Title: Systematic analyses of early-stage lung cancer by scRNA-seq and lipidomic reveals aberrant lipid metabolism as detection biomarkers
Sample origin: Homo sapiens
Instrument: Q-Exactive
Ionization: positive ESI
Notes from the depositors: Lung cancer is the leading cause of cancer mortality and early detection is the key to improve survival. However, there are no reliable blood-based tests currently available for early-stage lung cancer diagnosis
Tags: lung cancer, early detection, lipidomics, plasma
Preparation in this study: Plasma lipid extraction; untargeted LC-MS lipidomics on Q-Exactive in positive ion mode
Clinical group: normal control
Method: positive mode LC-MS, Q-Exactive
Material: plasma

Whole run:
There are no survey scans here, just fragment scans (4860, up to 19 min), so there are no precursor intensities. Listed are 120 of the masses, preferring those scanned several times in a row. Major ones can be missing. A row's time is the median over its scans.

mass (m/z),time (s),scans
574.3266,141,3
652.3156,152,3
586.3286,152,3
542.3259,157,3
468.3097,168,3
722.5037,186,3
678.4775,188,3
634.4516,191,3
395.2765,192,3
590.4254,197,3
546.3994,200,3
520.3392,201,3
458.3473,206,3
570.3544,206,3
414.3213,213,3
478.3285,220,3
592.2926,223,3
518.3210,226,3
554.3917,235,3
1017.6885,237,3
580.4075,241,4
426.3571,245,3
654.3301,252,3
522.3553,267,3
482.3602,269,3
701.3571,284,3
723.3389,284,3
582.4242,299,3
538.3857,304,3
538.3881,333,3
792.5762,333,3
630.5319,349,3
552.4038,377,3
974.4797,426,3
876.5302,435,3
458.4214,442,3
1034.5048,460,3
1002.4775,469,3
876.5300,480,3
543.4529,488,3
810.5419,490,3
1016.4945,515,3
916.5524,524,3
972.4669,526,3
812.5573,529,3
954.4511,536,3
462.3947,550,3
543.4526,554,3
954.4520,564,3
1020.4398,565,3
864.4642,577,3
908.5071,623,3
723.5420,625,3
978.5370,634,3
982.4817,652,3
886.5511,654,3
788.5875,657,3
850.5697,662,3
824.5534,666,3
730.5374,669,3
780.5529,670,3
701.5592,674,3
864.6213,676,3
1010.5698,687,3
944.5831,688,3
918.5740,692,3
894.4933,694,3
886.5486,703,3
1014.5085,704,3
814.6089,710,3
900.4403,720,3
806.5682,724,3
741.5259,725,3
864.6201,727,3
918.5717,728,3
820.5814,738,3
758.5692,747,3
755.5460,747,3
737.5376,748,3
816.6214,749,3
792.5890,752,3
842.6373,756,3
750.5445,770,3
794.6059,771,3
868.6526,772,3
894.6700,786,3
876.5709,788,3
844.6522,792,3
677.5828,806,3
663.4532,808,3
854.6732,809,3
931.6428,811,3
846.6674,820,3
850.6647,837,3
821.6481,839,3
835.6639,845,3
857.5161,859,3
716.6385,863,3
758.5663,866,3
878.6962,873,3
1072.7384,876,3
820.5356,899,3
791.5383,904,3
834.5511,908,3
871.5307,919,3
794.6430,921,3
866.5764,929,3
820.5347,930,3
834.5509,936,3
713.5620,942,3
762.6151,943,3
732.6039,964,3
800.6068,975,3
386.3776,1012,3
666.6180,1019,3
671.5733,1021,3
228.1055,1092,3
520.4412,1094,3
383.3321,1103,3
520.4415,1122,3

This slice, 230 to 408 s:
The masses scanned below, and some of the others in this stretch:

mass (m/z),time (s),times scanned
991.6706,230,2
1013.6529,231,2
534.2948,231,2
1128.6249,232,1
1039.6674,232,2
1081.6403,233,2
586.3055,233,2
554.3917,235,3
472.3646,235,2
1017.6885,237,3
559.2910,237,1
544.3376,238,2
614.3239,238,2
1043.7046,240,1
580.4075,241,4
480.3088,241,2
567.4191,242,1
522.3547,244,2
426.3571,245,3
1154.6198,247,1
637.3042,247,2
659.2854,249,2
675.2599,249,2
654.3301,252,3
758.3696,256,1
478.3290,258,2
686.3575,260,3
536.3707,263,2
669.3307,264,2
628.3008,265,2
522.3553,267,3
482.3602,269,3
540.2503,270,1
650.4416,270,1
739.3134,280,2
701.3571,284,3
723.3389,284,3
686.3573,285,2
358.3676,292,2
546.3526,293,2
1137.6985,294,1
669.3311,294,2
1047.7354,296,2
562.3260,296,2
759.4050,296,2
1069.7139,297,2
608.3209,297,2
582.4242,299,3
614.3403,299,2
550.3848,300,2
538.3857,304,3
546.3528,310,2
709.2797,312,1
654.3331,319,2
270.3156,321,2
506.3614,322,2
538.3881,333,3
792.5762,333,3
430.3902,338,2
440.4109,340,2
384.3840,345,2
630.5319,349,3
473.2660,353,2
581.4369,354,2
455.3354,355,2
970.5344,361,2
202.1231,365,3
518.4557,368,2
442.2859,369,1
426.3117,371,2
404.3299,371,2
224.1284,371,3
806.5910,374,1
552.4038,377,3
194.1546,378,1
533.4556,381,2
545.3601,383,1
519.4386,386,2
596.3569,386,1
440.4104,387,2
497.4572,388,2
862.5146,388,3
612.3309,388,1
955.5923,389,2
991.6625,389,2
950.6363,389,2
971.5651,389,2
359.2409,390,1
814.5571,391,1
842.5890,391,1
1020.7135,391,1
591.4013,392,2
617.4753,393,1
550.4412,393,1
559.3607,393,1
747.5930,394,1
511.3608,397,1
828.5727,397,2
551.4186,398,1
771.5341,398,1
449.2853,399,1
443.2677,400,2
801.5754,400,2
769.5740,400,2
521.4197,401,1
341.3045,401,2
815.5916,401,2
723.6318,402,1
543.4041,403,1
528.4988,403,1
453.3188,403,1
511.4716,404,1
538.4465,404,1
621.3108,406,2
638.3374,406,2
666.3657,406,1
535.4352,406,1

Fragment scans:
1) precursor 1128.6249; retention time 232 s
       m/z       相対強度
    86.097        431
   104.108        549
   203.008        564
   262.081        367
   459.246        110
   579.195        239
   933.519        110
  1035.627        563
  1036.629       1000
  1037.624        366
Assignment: Fragments with one fitting formula: 104.108 C5H14NO+, 86.097 C5H12N+.

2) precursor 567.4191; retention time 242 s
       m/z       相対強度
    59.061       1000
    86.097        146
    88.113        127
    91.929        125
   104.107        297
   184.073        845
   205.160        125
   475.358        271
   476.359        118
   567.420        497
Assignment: Fragments with one fitting formula: 104.107 C5H14NO+, 88.113 C5H14N+, 86.097 C5H12N+, 59.061 C2H7N2+.

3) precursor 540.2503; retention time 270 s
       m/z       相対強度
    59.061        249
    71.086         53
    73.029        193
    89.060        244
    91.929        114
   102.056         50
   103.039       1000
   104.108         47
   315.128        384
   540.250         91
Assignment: Tentative composition C25H44Cl2NO7+.
Peak formulas, by exact mass: 71.086: C5H11+; 73.029: C3H5O2+; 103.039: C4H7O3+; 315.128: C17H25Cl2O+; 540.250: precursor

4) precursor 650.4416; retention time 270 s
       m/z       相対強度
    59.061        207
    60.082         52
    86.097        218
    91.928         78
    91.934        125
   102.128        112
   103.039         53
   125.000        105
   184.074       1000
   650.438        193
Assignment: Tentative composition C33H65NO9P+. Class: Glycerophospholipids.
Peak formulas, by exact mass: 60.082: C3H10N+; 86.097: C5H12N+; 102.128: C6H16N+; 103.039: C4H7O3+; 125.000: C2H6O4P+; 650.438: precursor

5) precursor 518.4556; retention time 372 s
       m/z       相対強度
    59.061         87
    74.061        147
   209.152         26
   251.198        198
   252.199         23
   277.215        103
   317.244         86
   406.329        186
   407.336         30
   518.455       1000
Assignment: Fragments with one fitting formula: 74.061 C3H8NO+, 59.061 C2H7N2+.

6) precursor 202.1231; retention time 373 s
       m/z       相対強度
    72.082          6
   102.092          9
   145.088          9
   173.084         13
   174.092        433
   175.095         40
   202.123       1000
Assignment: Tentatively 6-ethoxy-2,4-dimethylquinoline, CCOc1ccc2nc(C)cc(C)c2c1 (C13H15NO, [M+H]+).
Ranked candidates for C13H15NO [M+H]+: 6-ethoxy-2,4-dimethylquinoline, CCOc1ccc2nc(C)cc(C)c2c1: 0.66; other: 0.34
Peak formulas, by exact mass: 174.092: C11H12NO+ (loss of C2H4); 202.123: precursor

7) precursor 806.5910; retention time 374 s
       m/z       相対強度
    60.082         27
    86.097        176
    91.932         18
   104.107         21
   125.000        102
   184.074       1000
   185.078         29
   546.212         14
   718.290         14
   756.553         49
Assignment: A weak lead: PC 35:1;O2, C43H84NO10P, [M+H]+.
Peak formulas, by exact mass: 86.097: C5H12N+; 125.000: C2H6O4P+; 756.553: C42H79NO8P+

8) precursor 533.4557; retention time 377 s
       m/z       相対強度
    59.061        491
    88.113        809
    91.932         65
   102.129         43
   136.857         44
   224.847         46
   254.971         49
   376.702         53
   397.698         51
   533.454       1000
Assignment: The ion is C32H62NaO4+. Another ion of the same compound would help confirm this. Some main peaks are unassigned, so the spectrum may be mixed.

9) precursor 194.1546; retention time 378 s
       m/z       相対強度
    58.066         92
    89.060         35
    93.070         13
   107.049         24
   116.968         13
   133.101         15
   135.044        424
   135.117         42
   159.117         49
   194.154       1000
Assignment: C12H20NO+; most likely C12H19NO as [M+H]+. No structure assigned.

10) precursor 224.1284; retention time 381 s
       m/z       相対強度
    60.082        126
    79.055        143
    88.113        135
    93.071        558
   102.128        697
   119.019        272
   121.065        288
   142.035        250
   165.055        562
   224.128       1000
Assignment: The ion is C12H18NO3+.
Peak formulas, by exact mass: 60.082: C3H10N+ (loss of C9H8O3); 79.055: C6H7+ (loss of C6H11NO3); 88.113: C5H14N+ (loss of C7H4O3); 93.071: C7H9+ (loss of C5H9NO3); 121.065: C8H9O+ (loss of C4H9NO2); 165.055: C9H9O3+ (loss of C3H9N); 224.128: precursor

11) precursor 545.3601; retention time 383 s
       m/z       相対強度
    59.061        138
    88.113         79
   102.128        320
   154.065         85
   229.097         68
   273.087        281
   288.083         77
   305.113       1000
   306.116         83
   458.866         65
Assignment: Fragments with one fitting formula: 102.128 C6H16N+, 88.113 C5H14N+, 59.061 C2H7N2+.

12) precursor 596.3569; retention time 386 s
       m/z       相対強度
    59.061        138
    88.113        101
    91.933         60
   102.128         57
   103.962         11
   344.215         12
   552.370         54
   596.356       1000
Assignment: Precursor loses CO2 to 552.370. Fragments with one fitting formula: 102.128 C6H16N+, 88.113 C5H14N+, 59.061 C2H7N2+.

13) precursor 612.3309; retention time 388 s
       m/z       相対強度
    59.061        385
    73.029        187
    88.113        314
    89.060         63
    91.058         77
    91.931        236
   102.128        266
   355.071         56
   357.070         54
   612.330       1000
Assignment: Fragments with one fitting formula: 102.128 C6H16N+, 89.060 C4H9O2+, 88.113 C5H14N+, 73.029 C3H5O2+, 59.061 C2H7N2+.

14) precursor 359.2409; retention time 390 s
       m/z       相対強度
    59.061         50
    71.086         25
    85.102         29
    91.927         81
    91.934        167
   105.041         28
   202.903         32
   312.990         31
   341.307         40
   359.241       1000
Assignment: The ion is C17H36NaO6+. Another ion of the same compound would help confirm this.

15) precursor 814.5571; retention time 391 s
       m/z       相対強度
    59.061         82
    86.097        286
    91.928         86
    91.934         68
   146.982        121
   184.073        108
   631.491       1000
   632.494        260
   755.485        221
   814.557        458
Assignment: Likely the lipid PC 34:1;O2 (C42H82NO10P, [M+Na]+).
Peak formulas, by exact mass: 86.097: C5H12N+; 146.982: C2H5NaO4P+; 755.485: C39H73NaO10P+ (loss of C3H9N); 814.557: precursor

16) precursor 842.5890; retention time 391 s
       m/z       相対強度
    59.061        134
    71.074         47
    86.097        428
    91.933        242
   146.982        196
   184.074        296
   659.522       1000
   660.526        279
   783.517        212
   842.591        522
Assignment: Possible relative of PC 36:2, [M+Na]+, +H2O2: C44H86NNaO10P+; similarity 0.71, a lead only. Precursor loses C3H9N to 783.517. Fragments with one fitting formula: 86.097 C5H12N+, 59.061 C2H7N2+.

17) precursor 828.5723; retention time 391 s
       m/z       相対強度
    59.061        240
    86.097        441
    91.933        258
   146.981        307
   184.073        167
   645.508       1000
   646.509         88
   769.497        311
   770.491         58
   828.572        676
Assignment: A weak lead: PC 35:1;O2, C43H84NO10P, [M+Na]+.
Peak formulas, by exact mass: 86.097: C5H12N+; 146.981: C2H5NaO4P+; 769.497: C40H75NaO10P+ (loss of C3H9N); 770.491: C39H74NNaO10P+ (loss of C4H10); 828.572: precursor

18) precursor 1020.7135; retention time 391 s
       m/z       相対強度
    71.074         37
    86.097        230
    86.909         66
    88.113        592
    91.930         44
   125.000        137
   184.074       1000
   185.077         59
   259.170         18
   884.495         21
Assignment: Fragments with one fitting formula: 88.113 C5H14N+, 86.097 C5H12N+.

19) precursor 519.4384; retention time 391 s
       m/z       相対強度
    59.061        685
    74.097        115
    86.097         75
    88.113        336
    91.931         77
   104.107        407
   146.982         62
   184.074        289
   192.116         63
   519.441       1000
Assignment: Fragments with one fitting formula: 104.107 C5H14NO+, 88.113 C5H14N+, 86.097 C5H12N+, 74.097 C4H12N+, 59.061 C2H7N2+.

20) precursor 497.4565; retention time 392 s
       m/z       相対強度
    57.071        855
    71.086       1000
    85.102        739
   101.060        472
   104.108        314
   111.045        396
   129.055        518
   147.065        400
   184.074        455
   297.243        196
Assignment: Fragments with one fitting formula: 104.108 C5H14NO+, 85.102 C6H13+, 71.086 C5H11+, 57.071 C4H9+.

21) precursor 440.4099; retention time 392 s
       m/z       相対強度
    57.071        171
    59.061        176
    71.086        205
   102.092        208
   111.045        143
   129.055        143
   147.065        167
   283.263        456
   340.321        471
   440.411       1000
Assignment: Tentative composition C27H54NO3+.
Peak formulas, by exact mass: 57.071: C4H9+; 71.086: C5H11+; 102.092: C5H12NO+; 111.045: C6H7O2+; 129.055: C6H9O3+; 283.263: C18H35O2+ (loss of C9H19NO); 340.321: C21H42NO2+ (loss of C6H12O); 440.411: precursor

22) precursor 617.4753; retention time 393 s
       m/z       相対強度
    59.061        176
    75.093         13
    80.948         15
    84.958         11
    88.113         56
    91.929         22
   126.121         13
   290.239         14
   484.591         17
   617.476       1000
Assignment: Tentative composition C36H66NaO6+. This scan alone may not settle the call.

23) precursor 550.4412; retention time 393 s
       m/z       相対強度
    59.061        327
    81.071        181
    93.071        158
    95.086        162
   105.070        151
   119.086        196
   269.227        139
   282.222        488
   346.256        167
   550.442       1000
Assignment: Fragments with one fitting formula: 119.086 C9H11+, 105.070 C8H9+, 95.086 C7H11+, 93.071 C7H9+, 81.071 C6H9+, 59.061 C2H7N2+.

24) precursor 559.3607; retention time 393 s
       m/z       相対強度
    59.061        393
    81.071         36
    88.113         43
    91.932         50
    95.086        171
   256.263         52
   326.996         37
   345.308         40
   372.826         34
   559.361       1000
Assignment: Fragments with one fitting formula: 95.086 C7H11+, 88.113 C5H14N+, 81.071 C6H9+, 59.061 C2H7N2+.

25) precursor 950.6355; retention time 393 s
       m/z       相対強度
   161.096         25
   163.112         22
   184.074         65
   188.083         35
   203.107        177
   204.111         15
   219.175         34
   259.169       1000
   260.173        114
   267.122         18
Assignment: Tentative composition C56H88NO11+.
Peak formulas, by exact mass: 203.107: C13H15O2+; 259.169: C17H23O2+

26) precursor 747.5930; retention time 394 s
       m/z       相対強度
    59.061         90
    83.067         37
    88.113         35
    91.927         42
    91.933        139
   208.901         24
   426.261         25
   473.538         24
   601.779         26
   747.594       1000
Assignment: Tentative composition C42H84O8P+. This scan alone may not settle the call.

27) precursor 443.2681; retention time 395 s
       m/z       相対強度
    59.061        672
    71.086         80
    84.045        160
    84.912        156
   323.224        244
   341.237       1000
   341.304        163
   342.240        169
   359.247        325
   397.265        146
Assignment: Formula candidates: C21H39N4O4S+, score 0.17. Precursor loses CH2O2 to 397.265. Fragments with one fitting formula: 84.045 C4H6NO+, 71.086 C5H11+, 59.061 C2H7N2+.

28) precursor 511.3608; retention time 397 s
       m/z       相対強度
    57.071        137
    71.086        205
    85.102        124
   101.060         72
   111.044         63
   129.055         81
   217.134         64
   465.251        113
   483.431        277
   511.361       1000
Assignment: Fragments with one fitting formula: 85.102 C6H13+, 71.086 C5H11+, 57.071 C4H9+.

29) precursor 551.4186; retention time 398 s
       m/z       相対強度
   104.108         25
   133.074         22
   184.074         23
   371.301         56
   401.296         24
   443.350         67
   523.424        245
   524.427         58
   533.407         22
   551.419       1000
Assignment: Tentative composition C28H60N2O6P+.
Ranked candidates for C28H59N2O6P [M+H]+: CCCCCCCCCCCCCCCCCC(=O)NCC(COP(=O)([O-])OCC[N+](C)(C)C)OCC: 0.16; other: 0.84
Peak formulas, by exact mass: 104.108: C5H14NO+; 523.424: C27H60N2O5P+ (loss of CO); 533.407: C28H58N2O5P+ (loss of H2O); 551.419: precursor

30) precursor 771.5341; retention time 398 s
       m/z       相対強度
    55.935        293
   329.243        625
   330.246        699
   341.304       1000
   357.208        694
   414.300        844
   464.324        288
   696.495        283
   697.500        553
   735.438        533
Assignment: Unknown.

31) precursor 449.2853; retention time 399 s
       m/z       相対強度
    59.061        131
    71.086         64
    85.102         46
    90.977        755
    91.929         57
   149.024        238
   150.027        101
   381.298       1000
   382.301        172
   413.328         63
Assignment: Fragments with one fitting formula: 71.086 C5H11+, 59.061 C2H7N2+.

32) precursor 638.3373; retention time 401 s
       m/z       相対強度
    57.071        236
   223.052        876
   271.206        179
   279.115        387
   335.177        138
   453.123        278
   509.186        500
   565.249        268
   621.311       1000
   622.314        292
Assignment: Tentatively CC(C)(C)c1ccc(OP2OCC3(CO2)COP(=O)(Oc2ccc(C(C)(C)C)cc2C(C)(C)C)OC3)c(C(C)(C)C)c1 (C33H50O7P2, [M+NH4]+).
Ranked candidates for C33H50O7P2 [M+NH4]+: CC(C)(C)c1ccc(OP2OCC3(CO2)COP(=O)(Oc2ccc(C(C)(C)C)cc2C(C)(C)C)OC3)c(C(C)(C)C)c1: 0.55; other: 0.45
Peak formulas, by exact mass: 57.071: C4H9+; 271.206: C19H27O+; 453.123: C21H27O7P2+ (loss of C12H27N); 509.186: C25H35O7P2+ (loss of C8H19N); 565.249: C29H43O7P2+ (loss of C4H11N); 621.311: C33H51O7P2+ (loss of NH3)

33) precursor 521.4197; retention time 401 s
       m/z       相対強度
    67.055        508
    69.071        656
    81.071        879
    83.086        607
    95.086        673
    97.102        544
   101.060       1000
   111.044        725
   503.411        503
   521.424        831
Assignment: Precursor loses H2O to 503.411. Fragments with one fitting formula: 97.102 C7H13+, 95.086 C7H11+, 83.086 C6H11+, 81.071 C6H9+, 69.071 C5H9+, 67.055 C5H7+.

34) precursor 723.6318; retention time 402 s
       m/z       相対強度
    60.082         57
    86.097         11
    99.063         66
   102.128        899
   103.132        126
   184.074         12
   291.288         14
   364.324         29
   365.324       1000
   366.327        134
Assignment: Fragments with one fitting formula: 102.128 C6H16N+, 60.082 C3H10N+.

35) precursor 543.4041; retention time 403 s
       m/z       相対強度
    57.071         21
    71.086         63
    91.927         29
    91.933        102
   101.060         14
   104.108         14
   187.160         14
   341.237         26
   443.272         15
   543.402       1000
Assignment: Tentative composition C32H56NaO5+. Another ion of the same compound would help confirm this.

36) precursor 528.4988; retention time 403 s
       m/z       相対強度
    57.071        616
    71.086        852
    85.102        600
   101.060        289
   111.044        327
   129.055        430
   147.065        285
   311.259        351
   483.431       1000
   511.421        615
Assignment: C32H66NO4+; most likely C32H62O4 as [M+NH4]+. No structure assigned. Class: Fatty Acyls.
Ranked candidates for C32H62O4 [M+NH4]+: bis(11-methyldodecyl) hexanedioate, CC(C)CCCCCCCCCCOC(=O)CCCCC(=O)OCCCCCCCCCCC(C)C: 0.23; ditridecyl hexanedioate, CCCCCCCCCCCCCOC(=O)CCCCC(=O)OCCCCCCCCCCCCC: 0.06; bis(3-butylnonyl) hexanedioate, CCCCCCC(CCCC)CCOC(=O)CCCCC(=O)OCCC(CCCC)CCCCCC: 0.05; other: 0.66
Peak formulas, by exact mass: 57.071: C4H9+; 71.086: C5H11+; 85.102: C6H13+; 101.060: C5H9O2+; 111.044: C6H7O2+; 129.055: C6H9O3+; 147.065: C6H11O4+

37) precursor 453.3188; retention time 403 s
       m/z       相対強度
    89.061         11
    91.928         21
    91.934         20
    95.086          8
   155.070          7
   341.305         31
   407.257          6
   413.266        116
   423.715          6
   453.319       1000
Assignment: Tentative composition C24H46NaO6+.

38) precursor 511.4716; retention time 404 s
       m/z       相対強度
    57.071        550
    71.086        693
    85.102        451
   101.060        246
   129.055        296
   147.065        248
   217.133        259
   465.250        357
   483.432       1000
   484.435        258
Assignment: The ion is C32H63O4+. Class: Fatty Acyls.
Peak formulas, by exact mass: 57.071: C4H9+; 71.086: C5H11+; 85.102: C6H13+; 101.060: C5H9O2+; 129.055: C6H9O3+; 147.065: C6H11O4+

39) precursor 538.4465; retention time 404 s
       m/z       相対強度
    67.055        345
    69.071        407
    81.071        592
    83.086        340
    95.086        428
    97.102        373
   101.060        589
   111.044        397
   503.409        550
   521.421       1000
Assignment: C32H60NO5+; most likely C32H56O5 as [M+NH4]+. No structure assigned. This scan alone may not settle the call.
Peak formulas, by exact mass: 67.055: C5H7+; 69.071: C5H9+; 81.071: C6H9+; 83.086: C6H11+; 95.086: C7H11+; 97.102: C7H13+; 101.060: C5H9O2+; 111.044: C6H7O2+; 503.409: C32H55O4+ (loss of H2O + NH3); 521.421: C32H57O5+ (loss of NH3)

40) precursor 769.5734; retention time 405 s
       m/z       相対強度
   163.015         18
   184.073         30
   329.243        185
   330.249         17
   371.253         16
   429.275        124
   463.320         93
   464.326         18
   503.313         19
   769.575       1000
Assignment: Tentative composition C42H83NaO8P+. Another ion of the same compound would help confirm this.

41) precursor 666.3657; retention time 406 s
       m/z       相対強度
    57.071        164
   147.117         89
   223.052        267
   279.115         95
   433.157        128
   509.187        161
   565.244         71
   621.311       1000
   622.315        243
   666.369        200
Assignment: Precursor loses C2H7N to 621.311. Fragments with one fitting formula: 57.071 C4H9+.

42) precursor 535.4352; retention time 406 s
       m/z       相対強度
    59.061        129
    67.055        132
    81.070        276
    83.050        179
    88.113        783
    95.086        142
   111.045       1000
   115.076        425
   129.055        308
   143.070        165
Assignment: Fragments with one fitting formula: 95.086 C7H11+, 88.113 C5H14N+, 81.070 C6H9+, 67.055 C5H7+, 59.061 C2H7N2+.

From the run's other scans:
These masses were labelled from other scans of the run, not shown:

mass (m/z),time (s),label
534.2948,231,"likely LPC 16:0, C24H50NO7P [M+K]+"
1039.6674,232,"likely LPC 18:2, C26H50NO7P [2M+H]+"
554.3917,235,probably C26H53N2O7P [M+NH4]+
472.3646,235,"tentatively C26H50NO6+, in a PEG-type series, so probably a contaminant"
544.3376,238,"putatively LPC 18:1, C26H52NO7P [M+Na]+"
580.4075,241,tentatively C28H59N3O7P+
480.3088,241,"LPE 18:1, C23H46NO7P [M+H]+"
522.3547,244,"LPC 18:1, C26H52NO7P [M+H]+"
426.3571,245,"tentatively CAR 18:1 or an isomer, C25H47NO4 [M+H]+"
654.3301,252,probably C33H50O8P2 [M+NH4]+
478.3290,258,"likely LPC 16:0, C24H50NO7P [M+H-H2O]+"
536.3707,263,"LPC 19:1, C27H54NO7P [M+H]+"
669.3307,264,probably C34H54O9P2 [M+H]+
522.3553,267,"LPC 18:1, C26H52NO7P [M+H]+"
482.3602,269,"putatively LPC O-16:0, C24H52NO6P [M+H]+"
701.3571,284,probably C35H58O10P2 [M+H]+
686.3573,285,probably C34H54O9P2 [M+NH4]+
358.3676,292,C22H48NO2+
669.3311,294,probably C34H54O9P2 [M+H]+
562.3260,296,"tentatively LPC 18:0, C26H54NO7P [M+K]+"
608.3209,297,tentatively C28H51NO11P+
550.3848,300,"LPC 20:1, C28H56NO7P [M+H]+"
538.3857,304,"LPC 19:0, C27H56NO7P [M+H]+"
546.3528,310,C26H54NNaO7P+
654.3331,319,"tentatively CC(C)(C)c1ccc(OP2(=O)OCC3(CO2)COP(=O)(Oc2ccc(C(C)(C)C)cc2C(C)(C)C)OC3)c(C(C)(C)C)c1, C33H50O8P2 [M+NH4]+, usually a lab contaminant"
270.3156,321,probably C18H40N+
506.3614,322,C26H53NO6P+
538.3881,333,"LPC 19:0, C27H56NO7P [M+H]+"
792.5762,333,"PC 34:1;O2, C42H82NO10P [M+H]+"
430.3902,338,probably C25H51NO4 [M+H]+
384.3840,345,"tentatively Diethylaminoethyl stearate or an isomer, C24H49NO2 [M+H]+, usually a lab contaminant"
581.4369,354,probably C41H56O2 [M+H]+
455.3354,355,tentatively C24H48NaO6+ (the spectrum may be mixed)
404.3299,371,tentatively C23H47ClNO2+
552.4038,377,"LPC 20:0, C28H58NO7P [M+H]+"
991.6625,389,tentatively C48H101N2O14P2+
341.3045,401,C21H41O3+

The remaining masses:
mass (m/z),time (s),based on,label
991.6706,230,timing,probably [2M+H]+ of the molecule that gives 534.2948 (likely LPC 16:0)
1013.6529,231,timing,probably [2M+Na]+ of the molecule that gives 534.2948 (likely LPC 16:0)
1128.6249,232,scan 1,no label
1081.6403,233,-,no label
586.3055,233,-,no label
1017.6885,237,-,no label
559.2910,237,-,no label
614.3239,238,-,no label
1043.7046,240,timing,probably [2M+H]+ of the molecule that gives 522.3547 (LPC 18:1)
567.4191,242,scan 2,no label
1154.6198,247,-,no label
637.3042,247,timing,probably [M+H]+ of the molecule that gives 654.3301 (C33H50O8P2)
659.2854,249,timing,probably [M+Na]+ of the molecule that gives 654.3301 (C33H50O8P2)
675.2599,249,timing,probably [M+K]+ of the molecule that gives 654.3301 (C33H50O8P2)
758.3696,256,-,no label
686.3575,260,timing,probably [M+NH4]+ of the molecule that gives 669.3307 (C34H54O9P2)
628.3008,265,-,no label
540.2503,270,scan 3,tentatively C25H44Cl2NO7+
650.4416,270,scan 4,tentatively C33H65NO9P+
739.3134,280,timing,probably [M+K]+ of the molecule that gives 701.3571 (C35H58O10P2)
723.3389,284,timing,probably [M+Na]+ of the molecule that gives 701.3571 (C35H58O10P2)
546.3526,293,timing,probably [M+Na]+ of the molecule that gives 562.3260 (tentatively LPC 18:0)
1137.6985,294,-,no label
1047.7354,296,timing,probably [2M+H]+ of the molecule that gives 562.3260 (tentatively LPC 18:0)
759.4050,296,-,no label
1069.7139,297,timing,probably [2M+Na]+ of the molecule that gives 562.3260 (tentatively LPC 18:0)
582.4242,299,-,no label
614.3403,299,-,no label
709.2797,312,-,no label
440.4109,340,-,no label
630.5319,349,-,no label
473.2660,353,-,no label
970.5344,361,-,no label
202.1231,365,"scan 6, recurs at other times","tentatively 6-ethoxy-2,4-dimethylquinoline, C13H15NO [M+H]+ (perhaps background, or a peak's tail)"
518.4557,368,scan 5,no label
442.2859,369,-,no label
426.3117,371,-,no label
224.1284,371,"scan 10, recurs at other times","C12H18NO3+ (perhaps background, or a peak's tail)"
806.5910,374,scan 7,"tentatively PC 35:1;O2, C43H84NO10P [M+H]+"
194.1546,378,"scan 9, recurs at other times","probably C12H19NO [M+H]+ (perhaps background, or a peak's tail)"
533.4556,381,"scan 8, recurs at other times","probably C32H62NaO4+ (the spectrum may be mixed) (perhaps background, or a peak's tail)"
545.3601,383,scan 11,no label
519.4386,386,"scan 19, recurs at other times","no label (perhaps background, or a peak's tail)"
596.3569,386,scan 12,no label
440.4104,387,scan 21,tentatively C27H54NO3+
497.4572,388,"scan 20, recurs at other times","no label (perhaps background, or a peak's tail)"
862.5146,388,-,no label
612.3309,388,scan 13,no label
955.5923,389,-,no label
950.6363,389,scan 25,tentatively C56H88NO11+
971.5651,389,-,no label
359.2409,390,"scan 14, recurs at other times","probably C17H36NaO6+ (perhaps background, or a peak's tail)"
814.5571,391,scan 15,"likely PC 34:1;O2, C42H82NO10P [M+Na]+"
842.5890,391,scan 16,no label
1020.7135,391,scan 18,no label
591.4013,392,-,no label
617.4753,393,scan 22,tentatively C36H66NaO6+
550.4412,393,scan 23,no label
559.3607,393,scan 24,no label
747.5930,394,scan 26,tentatively C42H84O8P+
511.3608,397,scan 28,no label
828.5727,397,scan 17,"tentatively PC 35:1;O2, C43H84NO10P [M+Na]+"
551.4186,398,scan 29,tentatively C28H60N2O6P+
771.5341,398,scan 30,no label
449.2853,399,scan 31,no label
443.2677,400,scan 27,no label
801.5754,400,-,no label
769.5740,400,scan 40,tentatively C42H83NaO8P+
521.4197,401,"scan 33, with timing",probably [M+H]+ of the molecule that gives 538.4465 (C32H56O5)
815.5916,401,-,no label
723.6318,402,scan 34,no label
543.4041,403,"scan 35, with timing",probably [M+Na]+ of the molecule that gives 538.4465 (C32H56O5)
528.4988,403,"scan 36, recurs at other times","probably C32H62O4 [M+NH4]+ (perhaps background, or a peak's tail)"
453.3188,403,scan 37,tentatively C24H46NaO6+
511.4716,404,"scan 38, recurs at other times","C32H63O4+ (perhaps background, or a peak's tail)"
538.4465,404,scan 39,probably C32H56O5 [M+NH4]+
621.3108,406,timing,"probably [M+H]+ of the molecule that gives 638.3374 (C33H50O7P2), usually a lab contaminant"
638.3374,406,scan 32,"tentatively CC(C)(C)c1ccc(OP2OCC3(CO2)COP(=O)(Oc2ccc(C(C)(C)C)cc2C(C)(C)C)OC3)c(C(C)(C)C)c1, C33H50O7P2 [M+NH4]+, usually a lab contaminant"
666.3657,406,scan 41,no label
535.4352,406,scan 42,no label

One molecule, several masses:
- At 231 s, 3 masses probably come from one molecule, likely LPC 16:0 (C24H50NO7P): 534.2948 [M+K]+, 991.6706 [2M+H]+ and 1013.6529 [2M+Na]+.
- At 244 s, 2 masses probably come from one molecule, LPC 18:1 (C26H52NO7P): 522.3547 [M+H]+ and 1043.7046 [2M+H]+.
- At 252 s, 4 masses probably come from one molecule, C33H50O8P2: 654.3301 [M+NH4]+, 637.3042 [M+H]+, 659.2854 [M+Na]+ and 675.2599 [M+K]+.
- At 264 s, 2 masses probably come from one molecule, C34H54O9P2: 669.3307 [M+H]+ and 686.3575 [M+NH4]+.
- At 284 s, 3 masses probably come from one molecule, C35H58O10P2: 701.3571 [M+H]+, 723.3389 [M+Na]+ and 739.3134 [M+K]+.
- At 296 s, 4 masses probably come from one molecule, tentatively LPC 18:0 (C26H54NO7P): 562.3260 [M+K]+, 546.3526 [M+Na]+, 1047.7354 [2M+H]+ and 1069.7139 [2M+Na]+.
- At 404 s, 3 masses probably come from one molecule, C32H56O5: 538.4465 [M+NH4]+, 521.4197 [M+H]+ and 543.4041 [M+Na]+.
- At 406 s, 2 masses probably come from one molecule, tentatively CC(C)(C)c1ccc(OP2OCC3(CO2)COP(=O)(Oc2ccc(C(C)(C)C)cc2C(C)(C)C)OC3)c(C(C)(C)C)c1 (C33H50O7P2), usually a lab contaminant: 638.3374 [M+NH4]+ and 621.3108 [M+H]+.